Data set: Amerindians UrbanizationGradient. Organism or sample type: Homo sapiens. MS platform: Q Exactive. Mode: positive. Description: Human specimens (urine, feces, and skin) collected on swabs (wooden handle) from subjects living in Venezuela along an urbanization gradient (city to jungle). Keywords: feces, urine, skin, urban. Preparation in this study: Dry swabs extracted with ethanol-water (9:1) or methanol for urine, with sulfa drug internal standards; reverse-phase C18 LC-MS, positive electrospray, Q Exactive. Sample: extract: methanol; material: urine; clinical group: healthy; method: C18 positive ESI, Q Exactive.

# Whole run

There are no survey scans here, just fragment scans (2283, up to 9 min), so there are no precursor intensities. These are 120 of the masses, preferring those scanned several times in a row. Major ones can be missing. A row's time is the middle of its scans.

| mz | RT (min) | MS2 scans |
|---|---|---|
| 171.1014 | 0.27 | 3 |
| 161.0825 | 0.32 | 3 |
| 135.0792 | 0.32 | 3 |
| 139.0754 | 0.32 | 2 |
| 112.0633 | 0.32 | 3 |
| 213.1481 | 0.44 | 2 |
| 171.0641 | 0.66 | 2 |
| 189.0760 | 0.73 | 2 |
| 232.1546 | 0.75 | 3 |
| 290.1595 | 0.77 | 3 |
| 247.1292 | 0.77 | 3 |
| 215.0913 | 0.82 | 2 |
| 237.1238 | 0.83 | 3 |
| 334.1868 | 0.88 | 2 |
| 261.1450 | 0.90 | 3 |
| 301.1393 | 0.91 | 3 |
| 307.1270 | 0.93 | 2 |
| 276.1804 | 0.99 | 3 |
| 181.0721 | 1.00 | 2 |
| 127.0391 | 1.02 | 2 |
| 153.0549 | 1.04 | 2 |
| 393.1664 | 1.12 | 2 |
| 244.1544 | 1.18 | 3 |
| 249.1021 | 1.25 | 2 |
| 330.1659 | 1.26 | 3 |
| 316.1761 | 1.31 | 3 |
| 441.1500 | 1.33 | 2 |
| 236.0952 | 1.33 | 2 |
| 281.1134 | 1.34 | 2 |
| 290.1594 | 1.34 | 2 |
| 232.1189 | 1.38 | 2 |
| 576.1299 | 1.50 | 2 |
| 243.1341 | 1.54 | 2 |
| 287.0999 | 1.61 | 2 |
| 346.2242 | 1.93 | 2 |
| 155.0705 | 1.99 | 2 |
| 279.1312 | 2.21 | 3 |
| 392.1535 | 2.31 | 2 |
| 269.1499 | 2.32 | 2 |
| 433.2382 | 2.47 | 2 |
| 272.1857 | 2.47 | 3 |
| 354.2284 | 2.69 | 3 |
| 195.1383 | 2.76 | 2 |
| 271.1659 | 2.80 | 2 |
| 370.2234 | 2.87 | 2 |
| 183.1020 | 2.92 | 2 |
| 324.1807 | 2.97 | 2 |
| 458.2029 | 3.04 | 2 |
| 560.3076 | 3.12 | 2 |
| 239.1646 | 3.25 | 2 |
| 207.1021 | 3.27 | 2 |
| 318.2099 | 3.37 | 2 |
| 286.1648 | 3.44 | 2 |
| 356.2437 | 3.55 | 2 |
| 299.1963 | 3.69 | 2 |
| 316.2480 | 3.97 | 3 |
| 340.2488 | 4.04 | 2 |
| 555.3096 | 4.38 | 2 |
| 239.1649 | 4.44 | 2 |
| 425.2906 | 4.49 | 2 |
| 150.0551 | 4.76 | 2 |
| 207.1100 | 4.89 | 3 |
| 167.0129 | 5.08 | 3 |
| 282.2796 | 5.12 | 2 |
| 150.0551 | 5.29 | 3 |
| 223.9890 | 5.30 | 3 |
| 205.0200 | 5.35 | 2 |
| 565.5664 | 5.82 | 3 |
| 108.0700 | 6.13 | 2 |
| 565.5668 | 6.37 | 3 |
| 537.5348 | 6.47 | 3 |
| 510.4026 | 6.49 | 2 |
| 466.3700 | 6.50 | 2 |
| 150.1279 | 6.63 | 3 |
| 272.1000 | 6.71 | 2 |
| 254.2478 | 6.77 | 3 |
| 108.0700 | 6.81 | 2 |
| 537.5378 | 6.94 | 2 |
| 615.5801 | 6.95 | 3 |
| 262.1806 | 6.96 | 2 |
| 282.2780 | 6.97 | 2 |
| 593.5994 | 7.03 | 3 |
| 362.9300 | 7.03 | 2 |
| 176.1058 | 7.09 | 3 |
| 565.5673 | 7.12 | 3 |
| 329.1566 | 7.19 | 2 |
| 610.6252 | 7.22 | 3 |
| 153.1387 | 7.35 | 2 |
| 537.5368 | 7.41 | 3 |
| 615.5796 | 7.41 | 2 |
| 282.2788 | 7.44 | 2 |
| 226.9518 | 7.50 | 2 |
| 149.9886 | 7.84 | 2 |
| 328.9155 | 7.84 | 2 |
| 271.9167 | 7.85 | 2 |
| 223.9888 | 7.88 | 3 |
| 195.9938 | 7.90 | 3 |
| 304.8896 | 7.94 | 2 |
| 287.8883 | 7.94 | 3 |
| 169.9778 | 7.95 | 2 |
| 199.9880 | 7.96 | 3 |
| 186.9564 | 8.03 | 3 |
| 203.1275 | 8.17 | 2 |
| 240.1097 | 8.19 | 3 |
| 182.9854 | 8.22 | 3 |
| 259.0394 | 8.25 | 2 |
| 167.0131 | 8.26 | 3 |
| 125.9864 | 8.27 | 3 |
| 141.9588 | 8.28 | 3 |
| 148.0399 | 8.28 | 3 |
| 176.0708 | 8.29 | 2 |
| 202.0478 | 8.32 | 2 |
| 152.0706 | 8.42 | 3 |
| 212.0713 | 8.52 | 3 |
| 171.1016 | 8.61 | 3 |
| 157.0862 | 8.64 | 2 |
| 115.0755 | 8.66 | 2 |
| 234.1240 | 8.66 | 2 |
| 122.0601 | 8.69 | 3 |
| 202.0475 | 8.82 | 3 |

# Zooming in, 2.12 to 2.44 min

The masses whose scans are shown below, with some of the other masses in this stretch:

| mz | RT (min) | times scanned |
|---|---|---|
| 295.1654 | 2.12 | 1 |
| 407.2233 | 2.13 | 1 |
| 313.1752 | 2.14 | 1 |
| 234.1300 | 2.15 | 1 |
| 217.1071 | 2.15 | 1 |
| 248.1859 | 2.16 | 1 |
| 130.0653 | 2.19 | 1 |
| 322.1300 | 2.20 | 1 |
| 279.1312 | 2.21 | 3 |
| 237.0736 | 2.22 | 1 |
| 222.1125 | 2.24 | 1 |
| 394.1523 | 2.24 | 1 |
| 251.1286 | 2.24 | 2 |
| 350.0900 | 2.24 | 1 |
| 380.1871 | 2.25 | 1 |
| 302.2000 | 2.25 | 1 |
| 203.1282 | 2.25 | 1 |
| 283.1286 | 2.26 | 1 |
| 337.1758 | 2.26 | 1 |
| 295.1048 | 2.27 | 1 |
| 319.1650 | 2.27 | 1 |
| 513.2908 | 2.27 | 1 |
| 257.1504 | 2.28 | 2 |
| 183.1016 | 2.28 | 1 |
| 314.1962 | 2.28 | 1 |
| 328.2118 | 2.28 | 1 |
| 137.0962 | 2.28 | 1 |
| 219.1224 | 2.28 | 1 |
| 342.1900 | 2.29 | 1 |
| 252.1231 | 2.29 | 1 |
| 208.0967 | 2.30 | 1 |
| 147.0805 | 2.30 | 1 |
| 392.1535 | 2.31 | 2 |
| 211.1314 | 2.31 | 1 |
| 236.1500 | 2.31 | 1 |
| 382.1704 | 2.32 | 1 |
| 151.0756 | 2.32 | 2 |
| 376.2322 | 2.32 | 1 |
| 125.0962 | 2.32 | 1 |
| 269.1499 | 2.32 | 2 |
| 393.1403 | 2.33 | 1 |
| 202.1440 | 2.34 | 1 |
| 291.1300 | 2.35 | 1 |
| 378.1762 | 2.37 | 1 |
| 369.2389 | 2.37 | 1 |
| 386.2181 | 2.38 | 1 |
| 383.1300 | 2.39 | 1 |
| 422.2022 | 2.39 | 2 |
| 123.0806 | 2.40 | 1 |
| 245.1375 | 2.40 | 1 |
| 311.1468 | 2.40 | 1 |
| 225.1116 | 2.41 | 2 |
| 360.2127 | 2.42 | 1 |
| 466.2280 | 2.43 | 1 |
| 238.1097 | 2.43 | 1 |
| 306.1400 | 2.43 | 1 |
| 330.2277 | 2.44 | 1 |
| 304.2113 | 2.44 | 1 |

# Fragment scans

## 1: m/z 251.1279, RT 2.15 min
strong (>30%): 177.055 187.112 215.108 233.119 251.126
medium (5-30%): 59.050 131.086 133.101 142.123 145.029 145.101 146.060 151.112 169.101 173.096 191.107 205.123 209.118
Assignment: Likely formula C14H18O4 ([M+H]+, ion C14H19O4+). Estimated probability 0.78.
Assigned peaks:
- 59.050 C3H7O+
- 131.086 C10H11+
- 133.101 C10H13+
- 145.101 C11H13+
- 151.112 C10H15O+
- 169.101 C13H13+
- 173.096 C12H13O+ (C2H6O3 lost)
- 177.055 C10H9O3+ (C4H10O lost)
- 187.112 C13H15O+ (CH2O2 + H2O lost)
- 191.107 C12H15O2+ (C2H4O2 lost)
- 205.123 C13H17O2+ (CH2O2 lost)
- 209.118 C12H17O3+ (C2H2O lost)
- 215.108 C14H15O2+ (2 H2O lost)
- 233.119 C14H17O3+ (H2O lost)
- 251.126 C14H19O4+ precursor

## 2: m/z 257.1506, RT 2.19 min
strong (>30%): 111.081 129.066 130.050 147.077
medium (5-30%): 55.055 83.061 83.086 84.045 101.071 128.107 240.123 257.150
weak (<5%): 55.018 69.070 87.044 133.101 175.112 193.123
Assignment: Ion formula C12H21N2O4+; adduct and structure open. Estimated probability 1.00. Likely class: Carboxylic acids and derivatives.
Assigned peaks:
- 55.055 C4H7+
- 83.061 C4H7N2+
- 83.086 C6H11+
- 84.045 C4H6NO+
- 101.071 C4H9N2O+
- 111.081 C7H11O+
- 128.107 C7H14NO+
- 129.066 C5H9N2O2+
- 130.050 C5H8NO3+
- 147.077 C5H11N2O3+
- 240.123 C12H18NO4+ (NH3 lost)
- 257.150 C12H21N2O4+ precursor

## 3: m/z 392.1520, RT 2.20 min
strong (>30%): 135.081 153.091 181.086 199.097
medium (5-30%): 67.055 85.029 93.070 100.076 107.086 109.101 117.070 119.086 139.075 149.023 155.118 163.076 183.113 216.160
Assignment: Low-mass fragments fit 135.081 C9H11O+, 119.086 C9H11+, 117.070 C9H9+, 109.101 C8H13+, 107.086 C8H11+, 100.076 C5H10NO+, 93.070 C7H9+, 85.029 C4H5O2+, 67.055 C5H7+.

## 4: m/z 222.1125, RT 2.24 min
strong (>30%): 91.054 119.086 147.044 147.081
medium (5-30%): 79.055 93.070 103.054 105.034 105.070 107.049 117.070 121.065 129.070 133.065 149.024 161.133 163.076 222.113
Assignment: Ion formula C12H16NO3+; adduct and structure open. Estimated probability 1.00. Likely class: Carboxylic acids and derivatives.
Assigned peaks:
- 79.055 C6H7+
- 91.054 C7H7+
- 93.070 C7H9+
- 103.054 C8H7+
- 105.034 C7H5O+
- 105.070 C8H9+
- 107.049 C7H7O+
- 117.070 C9H9+
- 119.086 C9H11+
- 121.065 C8H9O+
- 129.070 C10H9+ (C2H7NO3 lost)
- 133.065 C9H9O+ (C3H7NO2 lost)
- 147.044 C9H7O2+ (C3H9NO lost)
- 147.081 C10H11O+ (C2H5NO2 lost)
- 149.024 C8H5O3+ (C4H11N lost)
- 163.076 C10H11O2+ (C2H5NO lost)
- 222.113 C12H16NO3+ precursor

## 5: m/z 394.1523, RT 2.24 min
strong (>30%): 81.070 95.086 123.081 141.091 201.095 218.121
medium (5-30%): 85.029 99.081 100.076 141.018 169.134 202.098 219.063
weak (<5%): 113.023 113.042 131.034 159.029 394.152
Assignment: Precursor loses C6H8O6 to 218.121. Low-mass fragments fit 169.134 C9H17N2O+, 123.081 C8H11O+, 100.076 C5H10NO+, 99.081 C6H11O+, 95.086 C7H11+, 85.029 C4H5O2+, 81.070 C6H9+. Ranked ion formulas (unconfirmed): C15H25N5NaO4S+, score 0.11.

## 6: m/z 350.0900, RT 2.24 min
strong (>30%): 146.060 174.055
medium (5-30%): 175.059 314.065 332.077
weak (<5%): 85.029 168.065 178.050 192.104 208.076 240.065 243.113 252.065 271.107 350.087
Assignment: Ranked ion formulas (unconfirmed): C16H17ClN3O4+, score 0.17.

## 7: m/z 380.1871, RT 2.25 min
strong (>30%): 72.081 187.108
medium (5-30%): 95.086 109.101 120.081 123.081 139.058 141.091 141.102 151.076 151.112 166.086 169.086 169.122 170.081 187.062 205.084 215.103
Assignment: Low-mass fragments fit 141.102 C7H13N2O+, 141.091 C8H13O2+, 123.081 C8H11O+, 120.081 C8H10N+, 109.101 C8H13+, 95.086 C7H11+, 72.081 C4H10N+. Commonly read as 120.081 (phenylalanine immonium), though other structures fit.

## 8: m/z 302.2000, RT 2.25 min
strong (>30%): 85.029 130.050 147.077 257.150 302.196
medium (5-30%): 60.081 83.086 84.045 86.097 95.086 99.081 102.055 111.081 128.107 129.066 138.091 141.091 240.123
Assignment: Low-mass fragments fit 138.091 C8H12NO+, 128.107 C7H14NO+, 111.081 C7H11O+, 102.055 C4H8NO2+, 99.081 C6H11O+, 95.086 C7H11+, 86.097 C5H12N+, 85.029 C4H5O2+, 84.045 C4H6NO+, 83.086 C6H11+, 60.081 C3H10N+. Commonly read as 85.029 (the acylcarnitine marker), though other structures fit.

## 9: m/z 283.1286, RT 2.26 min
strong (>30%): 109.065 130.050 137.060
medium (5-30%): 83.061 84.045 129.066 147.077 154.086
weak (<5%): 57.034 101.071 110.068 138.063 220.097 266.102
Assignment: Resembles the [M+H]+ spectrum of a known compound (CC=CC=CC(=O)NC(CCC(N)=O)C(=O)O, m/z 241.1183); the precursor differs by +C2H2O. Ion C13H19N2O5+, neutral C13H18N2O5. The formula is firmer than the structure.
Assigned peaks:
- 57.034 C3H5O+
- 83.061 C4H7N2+
- 84.045 C4H6NO+
- 101.071 C4H9N2O+
- 109.065 C7H9O+
- 129.066 C5H9N2O2+
- 130.050 C5H8NO3+
- 137.060 C8H9O2+
- 147.077 C5H11N2O3+
- 154.086 C8H12NO2+
- 266.102 C13H16NO5+ (NH3 lost)

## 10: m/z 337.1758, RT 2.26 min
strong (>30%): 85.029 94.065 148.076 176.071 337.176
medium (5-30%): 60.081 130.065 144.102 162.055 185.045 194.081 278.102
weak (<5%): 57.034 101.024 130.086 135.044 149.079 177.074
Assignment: Likely formula C17H24N2O5 ([M+H]+, ion C17H25N2O5+). Estimated probability 0.90.
Ranked candidates for C17H24N2O5 [M+H]+:
- 0.22 C[N+](C)(C)CC(CC(=O)[O-])OC(=O)CCC(=O)Nc1ccccc1 (in silico)
- 0.78 something else
Assigned peaks:
- 60.081 C3H10N+
- 85.029 C4H5O2+
- 94.065 C6H8N+
- 101.024 C4H5O3+
- 130.065 C9H8N+
- 130.086 C6H12NO2+
- 144.102 C7H14NO2+
- 148.076 C9H10NO+
- 162.055 C9H8NO2+
- 176.071 C10H10NO2+
- 185.045 C8H9O5+
- 194.081 C10H12NO3+
- 278.102 C14H16NO5+ (C3H9N lost)
- 337.176 C17H25N2O5+ precursor

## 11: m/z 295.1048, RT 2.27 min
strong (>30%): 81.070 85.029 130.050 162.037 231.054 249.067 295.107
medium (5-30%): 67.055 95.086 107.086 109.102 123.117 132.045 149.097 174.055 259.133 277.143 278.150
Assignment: Low-mass fragments fit 149.097 C10H13O+, 130.050 C5H8NO3+, 109.102 C8H13+, 107.086 C8H11+, 95.086 C7H11+, 85.029 C4H5O2+, 81.070 C6H9+, 67.055 C5H7+.

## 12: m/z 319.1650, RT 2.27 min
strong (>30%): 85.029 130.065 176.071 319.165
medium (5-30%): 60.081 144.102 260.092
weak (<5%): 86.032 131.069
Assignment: Comes out with scan 10, and the two masses fit one molecule, C17H24N2O5, as [M+H]+ there and [M+H-H2O]+ here. Going by this scan only: [M+H]+ of C17H22N2O4; best candidate, uncertain: C[N+](C)(C)CC(CC(=O)[O-])OC(=O)Cc1c[nH]c2ccccc12. Estimated probability 0.63. Likely class: Indoles and derivatives.
Ranked candidates for C17H22N2O4 [M+H]+:
- 0.63 C[N+](C)(C)CC(CC(=O)[O-])OC(=O)Cc1c[nH]c2ccccc12
- 0.37 something else
Assigned peaks:
- 60.081 C3H10N+
- 85.029 C4H5O2+
- 130.065 C9H8N+
- 144.102 C7H14NO2+
- 176.071 C10H10NO2+
- 260.092 C14H14NO4+ (C3H9N lost)
- 319.165 C17H23N2O4+ precursor

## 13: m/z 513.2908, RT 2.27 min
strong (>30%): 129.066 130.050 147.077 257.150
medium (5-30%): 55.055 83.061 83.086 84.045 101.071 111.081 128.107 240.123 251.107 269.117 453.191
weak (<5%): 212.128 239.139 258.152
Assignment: Ion formula probably C24H41N4O8+. Estimated probability 0.89.
Assigned peaks:
- 55.055 C4H7+
- 83.061 C4H7N2+
- 83.086 C6H11+
- 84.045 C4H6NO+
- 101.071 C4H9N2O+
- 111.081 C7H11O+
- 128.107 C7H14NO+
- 129.066 C5H9N2O2+
- 130.050 C5H8NO3+
- 147.077 C5H11N2O3+
- 240.123 C12H18NO4+
- 251.107 C17H15O2+
- 257.150 C12H21N2O4+
- 269.117 C17H17O3+

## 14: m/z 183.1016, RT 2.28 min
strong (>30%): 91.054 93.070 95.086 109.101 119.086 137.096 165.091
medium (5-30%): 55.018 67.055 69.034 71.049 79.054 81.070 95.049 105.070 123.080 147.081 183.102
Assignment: Ion formula C10H15O3+; adduct and structure open. May be an in-source fragment. Estimated probability 1.00.
Assigned peaks:
- 55.018 C3H3O+
- 67.055 C5H7+
- 69.034 C4H5O+
- 71.049 C4H7O+
- 79.054 C6H7+
- 81.070 C6H9+
- 91.054 C7H7+ (C3H8O3 lost)
- 93.070 C7H9+ (C3H6O3 lost)
- 95.049 C6H7O+ (C4H8O2 lost)
- 95.086 C7H11+ (C3H4O3 lost)
- 105.070 C8H9+ (C2H6O3 lost)
- 109.101 C8H13+ (C2H2O3 lost)
- 119.086 C9H11+ (CH2O2 + H2O lost)
- 123.080 C8H11O+ (C2H4O2 lost)
- 137.096 C9H13O+ (CH2O2 lost)
- 147.081 C10H11O+ (2 H2O lost)
- 165.091 C10H13O2+ (H2O lost)
- 183.102 C10H15O3+ precursor

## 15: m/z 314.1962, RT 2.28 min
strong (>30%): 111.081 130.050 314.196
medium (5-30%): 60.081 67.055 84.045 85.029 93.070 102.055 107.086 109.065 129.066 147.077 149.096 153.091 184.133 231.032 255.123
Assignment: Ion formula probably C16H28NO5+. Estimated probability 0.64.
Assigned peaks:
- 60.081 C3H10N+
- 67.055 C5H7+
- 84.045 C4H6NO+
- 85.029 C4H5O2+
- 93.070 C7H9+
- 102.055 C4H8NO2+
- 107.086 C8H11+
- 109.065 C7H9O+
- 111.081 C7H11O+
- 130.050 C5H8NO3+
- 149.096 C10H13O+
- 153.091 C9H13O2+
- 184.133 C10H18NO2+
- 255.123 C13H19O5+ (C3H9N lost)
- 314.196 C16H28NO5+ precursor

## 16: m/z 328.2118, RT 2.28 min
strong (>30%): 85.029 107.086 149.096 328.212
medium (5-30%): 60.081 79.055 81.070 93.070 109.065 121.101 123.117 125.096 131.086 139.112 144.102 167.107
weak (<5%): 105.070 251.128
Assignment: CAR 10:2;O, C17H29NO5, [M+H]+; acylcarnitine by its class-specific fragments.
Assigned peaks:
- 60.081 C3H10N+
- 79.055 C6H7+
- 81.070 C6H9+
- 85.029 C4H5O2+
- 93.070 C7H9+
- 105.070 C8H9+
- 107.086 C8H11+
- 109.065 C7H9O+
- 121.101 C9H13+
- 123.117 C9H15+
- 125.096 C8H13O+
- 131.086 C10H11+
- 139.112 C9H15O+
- 144.102 C7H14NO2+
- 149.096 C10H13O+
- 167.107 C10H15O2+
- 251.128 C14H19O4+
- 328.212 C17H30NO5+ precursor

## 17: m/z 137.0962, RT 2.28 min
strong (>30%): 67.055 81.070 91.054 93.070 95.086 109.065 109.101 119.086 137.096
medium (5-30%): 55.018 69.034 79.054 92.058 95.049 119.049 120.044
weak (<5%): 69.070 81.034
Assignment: Ion formula C9H13O+; adduct and structure open. Estimated probability 1.00.
Assigned peaks:
- 55.018 C3H3O+ (C6H10 lost)
- 67.055 C5H7+ (C4H6O lost)
- 69.034 C4H5O+ (C5H8 lost)
- 69.070 C5H9+ (C4H4O lost)
- 79.054 C6H7+ (C3H6O lost)
- 81.034 C5H5O+ (C4H8 lost)
- 81.070 C6H9+ (C3H4O lost)
- 91.054 C7H7+ (C2H6O lost)
- 93.070 C7H9+ (C2H4O lost)
- 95.049 C6H7O+ (C3H6 lost)
- 95.086 C7H11+ (C2H2O lost)
- 109.065 C7H9O+ (C2H4 lost)
- 109.101 C8H13+ (CO lost)
- 119.086 C9H11+ (H2O lost)
- 137.096 C9H13O+ precursor

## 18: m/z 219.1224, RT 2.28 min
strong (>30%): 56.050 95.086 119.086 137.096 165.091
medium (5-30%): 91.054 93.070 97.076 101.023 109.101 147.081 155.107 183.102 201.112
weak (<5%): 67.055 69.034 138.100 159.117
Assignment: Tentatively 4-hydroxydecanedioic acid, O=C(O)CCCCCC(O)CCC(=O)O or a related isomer (C10H18O5, [M+H]+). Estimated probability 0.68. Likely class: Hydroxy acids and derivatives.
Assigned peaks:
- 67.055 C5H7+
- 91.054 C7H7+
- 93.070 C7H9+
- 95.086 C7H11+
- 101.023 C4H5O3+
- 109.101 C8H13+
- 119.086 C9H11+
- 137.096 C9H13O+
- 147.081 C10H11O+
- 155.107 C9H15O2+ (CH2O2 + H2O lost)
- 165.091 C10H13O2+ (3 H2O lost)
- 183.102 C10H15O3+ (2 H2O lost)
- 201.112 C10H17O4+ (H2O lost)

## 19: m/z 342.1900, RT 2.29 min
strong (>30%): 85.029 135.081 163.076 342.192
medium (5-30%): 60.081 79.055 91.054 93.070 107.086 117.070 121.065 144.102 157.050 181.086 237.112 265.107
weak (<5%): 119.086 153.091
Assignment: [M+H]+ of CAR 10:3;O2, C17H27NO6 (rule-based lipid annotation).
Assigned peaks:
- 60.081 C3H10N+
- 79.055 C6H7+
- 85.029 C4H5O2+
- 91.054 C7H7+
- 93.070 C7H9+
- 107.086 C8H11+
- 117.070 C9H9+
- 119.086 C9H11+
- 121.065 C8H9O+
- 135.081 C9H11O+
- 144.102 C7H14NO2+
- 153.091 C9H13O2+
- 157.050 C7H9O4+
- 163.076 C10H11O2+
- 181.086 C10H13O3+
- 237.112 C13H17O4+
- 265.107 C14H17O5+
- 342.192 C17H28NO6+ precursor

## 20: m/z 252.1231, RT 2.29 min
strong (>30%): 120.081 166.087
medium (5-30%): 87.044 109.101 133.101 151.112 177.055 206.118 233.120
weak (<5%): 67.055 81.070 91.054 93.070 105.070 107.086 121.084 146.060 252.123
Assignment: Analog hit: Phe-C4:0 | CCCC(=O)NC(Cc1ccccc1)C(=O)O | [M+H]+ | delta +15.9949 | +O. That gives C13H17NO4 ([M+H]+). Treat the relationship as a lead only.
Assigned peaks:
- 67.055 C5H7+
- 81.070 C6H9+
- 87.044 C4H7O2+
- 91.054 C7H7+
- 93.070 C7H9+
- 105.070 C8H9+
- 107.086 C8H11+
- 109.101 C8H13+
- 120.081 C8H10N+
- 133.101 C10H13+
- 151.112 C10H15O+
- 166.087 C9H12NO2+ (C4H6O2 lost)
- 177.055 C10H9O3+ (C3H9NO lost)
- 206.118 C12H16NO2+ (CH2O2 lost)
- 252.123 C13H18NO4+ precursor

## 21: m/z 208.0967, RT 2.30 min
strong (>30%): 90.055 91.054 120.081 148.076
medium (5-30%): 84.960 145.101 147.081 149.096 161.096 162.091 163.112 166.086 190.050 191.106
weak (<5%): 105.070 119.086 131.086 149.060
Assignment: Likely formula C11H13NO3 ([M+H]+, ion C11H14NO3+). Estimated probability 0.97.
Ranked candidates for C11H13NO3 [M+H]+:
- 0.20 phenylacetylalanine, CC(NC(=O)Cc1ccccc1)C(=O)O
- 0.80 something else
Assigned peaks:
- 90.055 C3H8NO2+
- 91.054 C7H7+
- 105.070 C8H9+
- 119.086 C9H11+ (C2H3NO3 lost)
- 120.081 C8H10N+ (C3H4O3 lost)
- 131.086 C10H11+ (CH3NO3 lost)
- 147.081 C10H11O+ (CH3NO2 lost)
- 148.076 C9H10NO+ (C2H4O2 lost)
- 149.060 C9H9O2+ (C2H5NO lost)
- 149.096 C10H13O+ (CHNO2 lost)
- 162.091 C10H12NO+ (CH2O2 lost)
- 166.086 C9H12NO2+ (C2H2O lost)

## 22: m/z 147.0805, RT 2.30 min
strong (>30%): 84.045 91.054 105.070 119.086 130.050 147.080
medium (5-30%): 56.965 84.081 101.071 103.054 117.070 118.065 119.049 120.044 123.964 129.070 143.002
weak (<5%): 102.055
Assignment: Ion formula C10H11O+; adduct and structure open.

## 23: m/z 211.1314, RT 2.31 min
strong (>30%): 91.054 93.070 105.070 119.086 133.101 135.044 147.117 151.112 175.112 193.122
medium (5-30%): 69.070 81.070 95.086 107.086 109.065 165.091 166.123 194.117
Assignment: Low-mass fragments fit 151.112 C10H15O+, 147.117 C11H15+, 133.101 C10H13+, 119.086 C9H11+, 109.065 C7H9O+, 107.086 C8H11+, 105.070 C8H9+, 95.086 C7H11+, 93.070 C7H9+, 91.054 C7H7+, 81.070 C6H9+, 69.070 C5H9+. Commonly read as 91.054 (benzyl or tropylium), though other structures fit.

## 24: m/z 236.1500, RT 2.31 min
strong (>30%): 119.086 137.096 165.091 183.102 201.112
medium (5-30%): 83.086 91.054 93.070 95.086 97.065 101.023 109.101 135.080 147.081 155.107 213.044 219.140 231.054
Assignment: Likely formula C10H18O5 ([M+NH4]+, ion C10H22NO5+). Estimated probability 0.99. Likely class: Hydroxy acids and derivatives.
Ranked candidates for C10H18O5 [M+NH4]+:
- 0.20 Hydroxysebacic acid, O=C(O)CCCCCCC(O)CC(=O)O
- 0.04 4-hydroxydecanedioic acid, O=C(O)CCCCCC(O)CCC(=O)O
- 0.76 something else
Assigned peaks:
- 83.086 C6H11+
- 91.054 C7H7+
- 93.070 C7H9+
- 95.086 C7H11+
- 97.065 C6H9O+
- 101.023 C4H5O3+
- 109.101 C8H13+
- 119.086 C9H11+
- 135.080 C9H11O+
- 137.096 C9H13O+
- 147.081 C10H11O+
- 155.107 C9H15O2+
- 165.091 C10H13O2+
- 183.102 C10H15O3+ (2 H2O + NH3 lost)
- 201.112 C10H17O4+ (H2O + NH3 lost)

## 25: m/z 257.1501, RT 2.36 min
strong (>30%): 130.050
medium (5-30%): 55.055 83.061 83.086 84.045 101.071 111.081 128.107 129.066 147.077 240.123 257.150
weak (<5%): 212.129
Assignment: Likely formula C12H20N2O4 ([M+H]+, ion C12H21N2O4+). Estimated probability 0.74. Likely class: Carboxylic acids and derivatives.
Ranked candidates for C12H20N2O4 [M+H]+:
- 0.17 N(2)-[(2E)-3-methylhex-2-enoyl]-glutamine, CCCC(C)=CC(=O)NC(CCC(N)=O)C(=O)O
- 0.06 5-amino-2-(hept-2-enoylamino)-5-oxopentanoic acid, CCCCC=CC(=O)NC(CCC(N)=O)C(=O)O (in silico)
- 0.77 something else
Assigned peaks:
- 55.055 C4H7+
- 83.061 C4H7N2+
- 83.086 C6H11+
- 84.045 C4H6NO+
- 101.071 C4H9N2O+
- 111.081 C7H11O+
- 128.107 C7H14NO+
- 129.066 C5H9N2O2+
- 130.050 C5H8NO3+
- 147.077 C5H11N2O3+
- 240.123 C12H18NO4+ (NH3 lost)
- 257.150 C12H21N2O4+ precursor

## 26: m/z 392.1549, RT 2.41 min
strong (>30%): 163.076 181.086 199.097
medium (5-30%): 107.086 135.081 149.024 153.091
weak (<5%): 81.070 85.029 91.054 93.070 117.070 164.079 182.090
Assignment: Likely formula C16H22O10 ([M+NH4]+, ion C16H26NO10+). Estimated probability 0.99.
Ranked candidates for C16H22O10 [M+NH4]+:
- 0.13 CC(=CC1C(C(=O)OC2OC(C(=O)O)C(O)C(O)C2O)C1(C)C)C(=O)O
- 0.87 something else
Assigned peaks:
- 85.029 C4H5O2+
- 107.086 C8H11+
- 135.081 C9H11O+
- 149.024 C8H5O3+
- 153.091 C9H13O2+
- 163.076 C10H11O2+
- 181.086 C10H13O3+
- 199.097 C10H15O4+

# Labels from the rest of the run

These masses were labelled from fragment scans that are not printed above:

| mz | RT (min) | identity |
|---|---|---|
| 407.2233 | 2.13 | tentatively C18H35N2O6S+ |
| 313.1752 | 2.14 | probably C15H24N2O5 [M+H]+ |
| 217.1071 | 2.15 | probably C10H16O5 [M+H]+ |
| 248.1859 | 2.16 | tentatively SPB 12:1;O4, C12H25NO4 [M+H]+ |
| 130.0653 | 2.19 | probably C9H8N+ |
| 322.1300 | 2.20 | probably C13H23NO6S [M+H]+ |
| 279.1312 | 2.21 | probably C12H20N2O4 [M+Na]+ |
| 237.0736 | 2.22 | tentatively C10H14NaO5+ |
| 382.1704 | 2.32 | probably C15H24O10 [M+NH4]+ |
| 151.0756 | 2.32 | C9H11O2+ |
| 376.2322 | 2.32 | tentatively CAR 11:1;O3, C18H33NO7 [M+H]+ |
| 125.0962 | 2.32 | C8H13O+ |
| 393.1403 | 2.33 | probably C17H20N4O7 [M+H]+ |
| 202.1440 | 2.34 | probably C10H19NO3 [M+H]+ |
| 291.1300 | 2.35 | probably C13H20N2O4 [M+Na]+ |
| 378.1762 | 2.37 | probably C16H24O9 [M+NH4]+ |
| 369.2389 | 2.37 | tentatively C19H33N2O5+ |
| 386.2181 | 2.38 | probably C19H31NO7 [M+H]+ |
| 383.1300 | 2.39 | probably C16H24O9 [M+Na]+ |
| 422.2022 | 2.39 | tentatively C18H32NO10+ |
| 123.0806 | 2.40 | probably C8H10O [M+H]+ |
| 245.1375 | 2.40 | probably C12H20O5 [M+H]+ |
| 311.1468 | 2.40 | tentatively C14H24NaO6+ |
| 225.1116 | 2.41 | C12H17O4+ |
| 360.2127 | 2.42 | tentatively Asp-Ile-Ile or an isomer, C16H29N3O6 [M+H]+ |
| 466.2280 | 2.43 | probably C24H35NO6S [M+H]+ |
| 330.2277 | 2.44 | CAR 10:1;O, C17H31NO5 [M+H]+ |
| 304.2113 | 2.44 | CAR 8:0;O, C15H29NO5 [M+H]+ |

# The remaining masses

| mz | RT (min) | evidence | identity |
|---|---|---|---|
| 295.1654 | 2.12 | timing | probably [M+H-H2O]+ of the molecule that gives 313.1752 (C15H24N2O5) |
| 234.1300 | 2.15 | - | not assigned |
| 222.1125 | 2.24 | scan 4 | C12H16NO3+ |
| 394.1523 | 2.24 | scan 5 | not assigned |
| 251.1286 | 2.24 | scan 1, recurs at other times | probably C14H18O4 [M+H]+ (perhaps background, or a peak's tail) |
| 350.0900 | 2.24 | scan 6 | not assigned |
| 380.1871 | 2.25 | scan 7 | not assigned |
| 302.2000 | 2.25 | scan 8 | not assigned |
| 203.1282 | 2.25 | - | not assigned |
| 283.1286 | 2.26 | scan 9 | probably C13H18N2O5 [M+H]+ |
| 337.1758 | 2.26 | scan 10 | probably C17H24N2O5 [M+H]+ |
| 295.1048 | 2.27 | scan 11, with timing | probably [M+K]+ of the molecule that gives 279.1312 (C12H20N2O4) |
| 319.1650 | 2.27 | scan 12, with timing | tentatively C[N+](C)(C)CC(CC(=O)[O-])OC(=O)Cc1c[nH]c2ccccc12, C17H22N2O4 [M+H]+, though it may just be [M+H-H2O]+ of the molecule that gives 337.1758 (C17H24N2O5) |
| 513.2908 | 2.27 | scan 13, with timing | probably [2M+H]+ of the molecule that gives 279.1312 (C12H20N2O4) |
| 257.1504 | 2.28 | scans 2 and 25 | probably C12H20N2O4 [M+H]+ |
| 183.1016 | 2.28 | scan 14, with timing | probably [M+H-2H2O]+ of the molecule that gives 219.1224 (tentatively 4-hydroxydecanedioic acid or an isomer) |
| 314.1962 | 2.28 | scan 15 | tentatively C16H28NO5+ |
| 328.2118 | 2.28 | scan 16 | CAR 10:2;O, C17H29NO5 [M+H]+ |
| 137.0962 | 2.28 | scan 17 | C9H13O+ |
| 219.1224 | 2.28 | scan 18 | tentatively 4-hydroxydecanedioic acid or an isomer, C10H18O5 [M+H]+ |
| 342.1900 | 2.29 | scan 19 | CAR 10:3;O2, C17H27NO6 [M+H]+ |
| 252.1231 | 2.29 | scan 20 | probably C13H17NO4 [M+H]+ |
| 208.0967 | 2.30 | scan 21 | probably C11H13NO3 [M+H]+ |
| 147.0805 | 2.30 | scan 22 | probably C10H11O+ |
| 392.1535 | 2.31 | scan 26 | probably C16H22O10 [M+NH4]+ |
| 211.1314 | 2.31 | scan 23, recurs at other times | not assigned (perhaps background, or a peak's tail) |
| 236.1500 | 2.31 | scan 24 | probably C10H18O5 [M+NH4]+ |
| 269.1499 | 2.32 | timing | probably [M+NH4]+ of the molecule that gives 252.1231 (C13H17NO4) |
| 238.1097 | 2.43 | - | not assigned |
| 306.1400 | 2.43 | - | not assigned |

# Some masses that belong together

- At 2.14 min, 2 masses probably come from one molecule, C15H24N2O5: 313.1752 [M+H]+ and 295.1654 [M+H-H2O]+.
- At 2.21 min, 3 masses probably come from one molecule, C12H20N2O4: 279.1312 [M+Na]+, 295.1048 [M+K]+ and 513.2908 [2M+H]+.
- At 2.28 min, 2 masses probably come from one molecule, tentatively 4-hydroxydecanedioic acid or an isomer (C10H18O5): 219.1224 [M+H]+ and 183.1016 [M+H-2H2O]+.
- At 2.29 min, 2 masses probably come from one molecule, C13H17NO4: 252.1231 [M+H]+ and 269.1499 [M+NH4]+.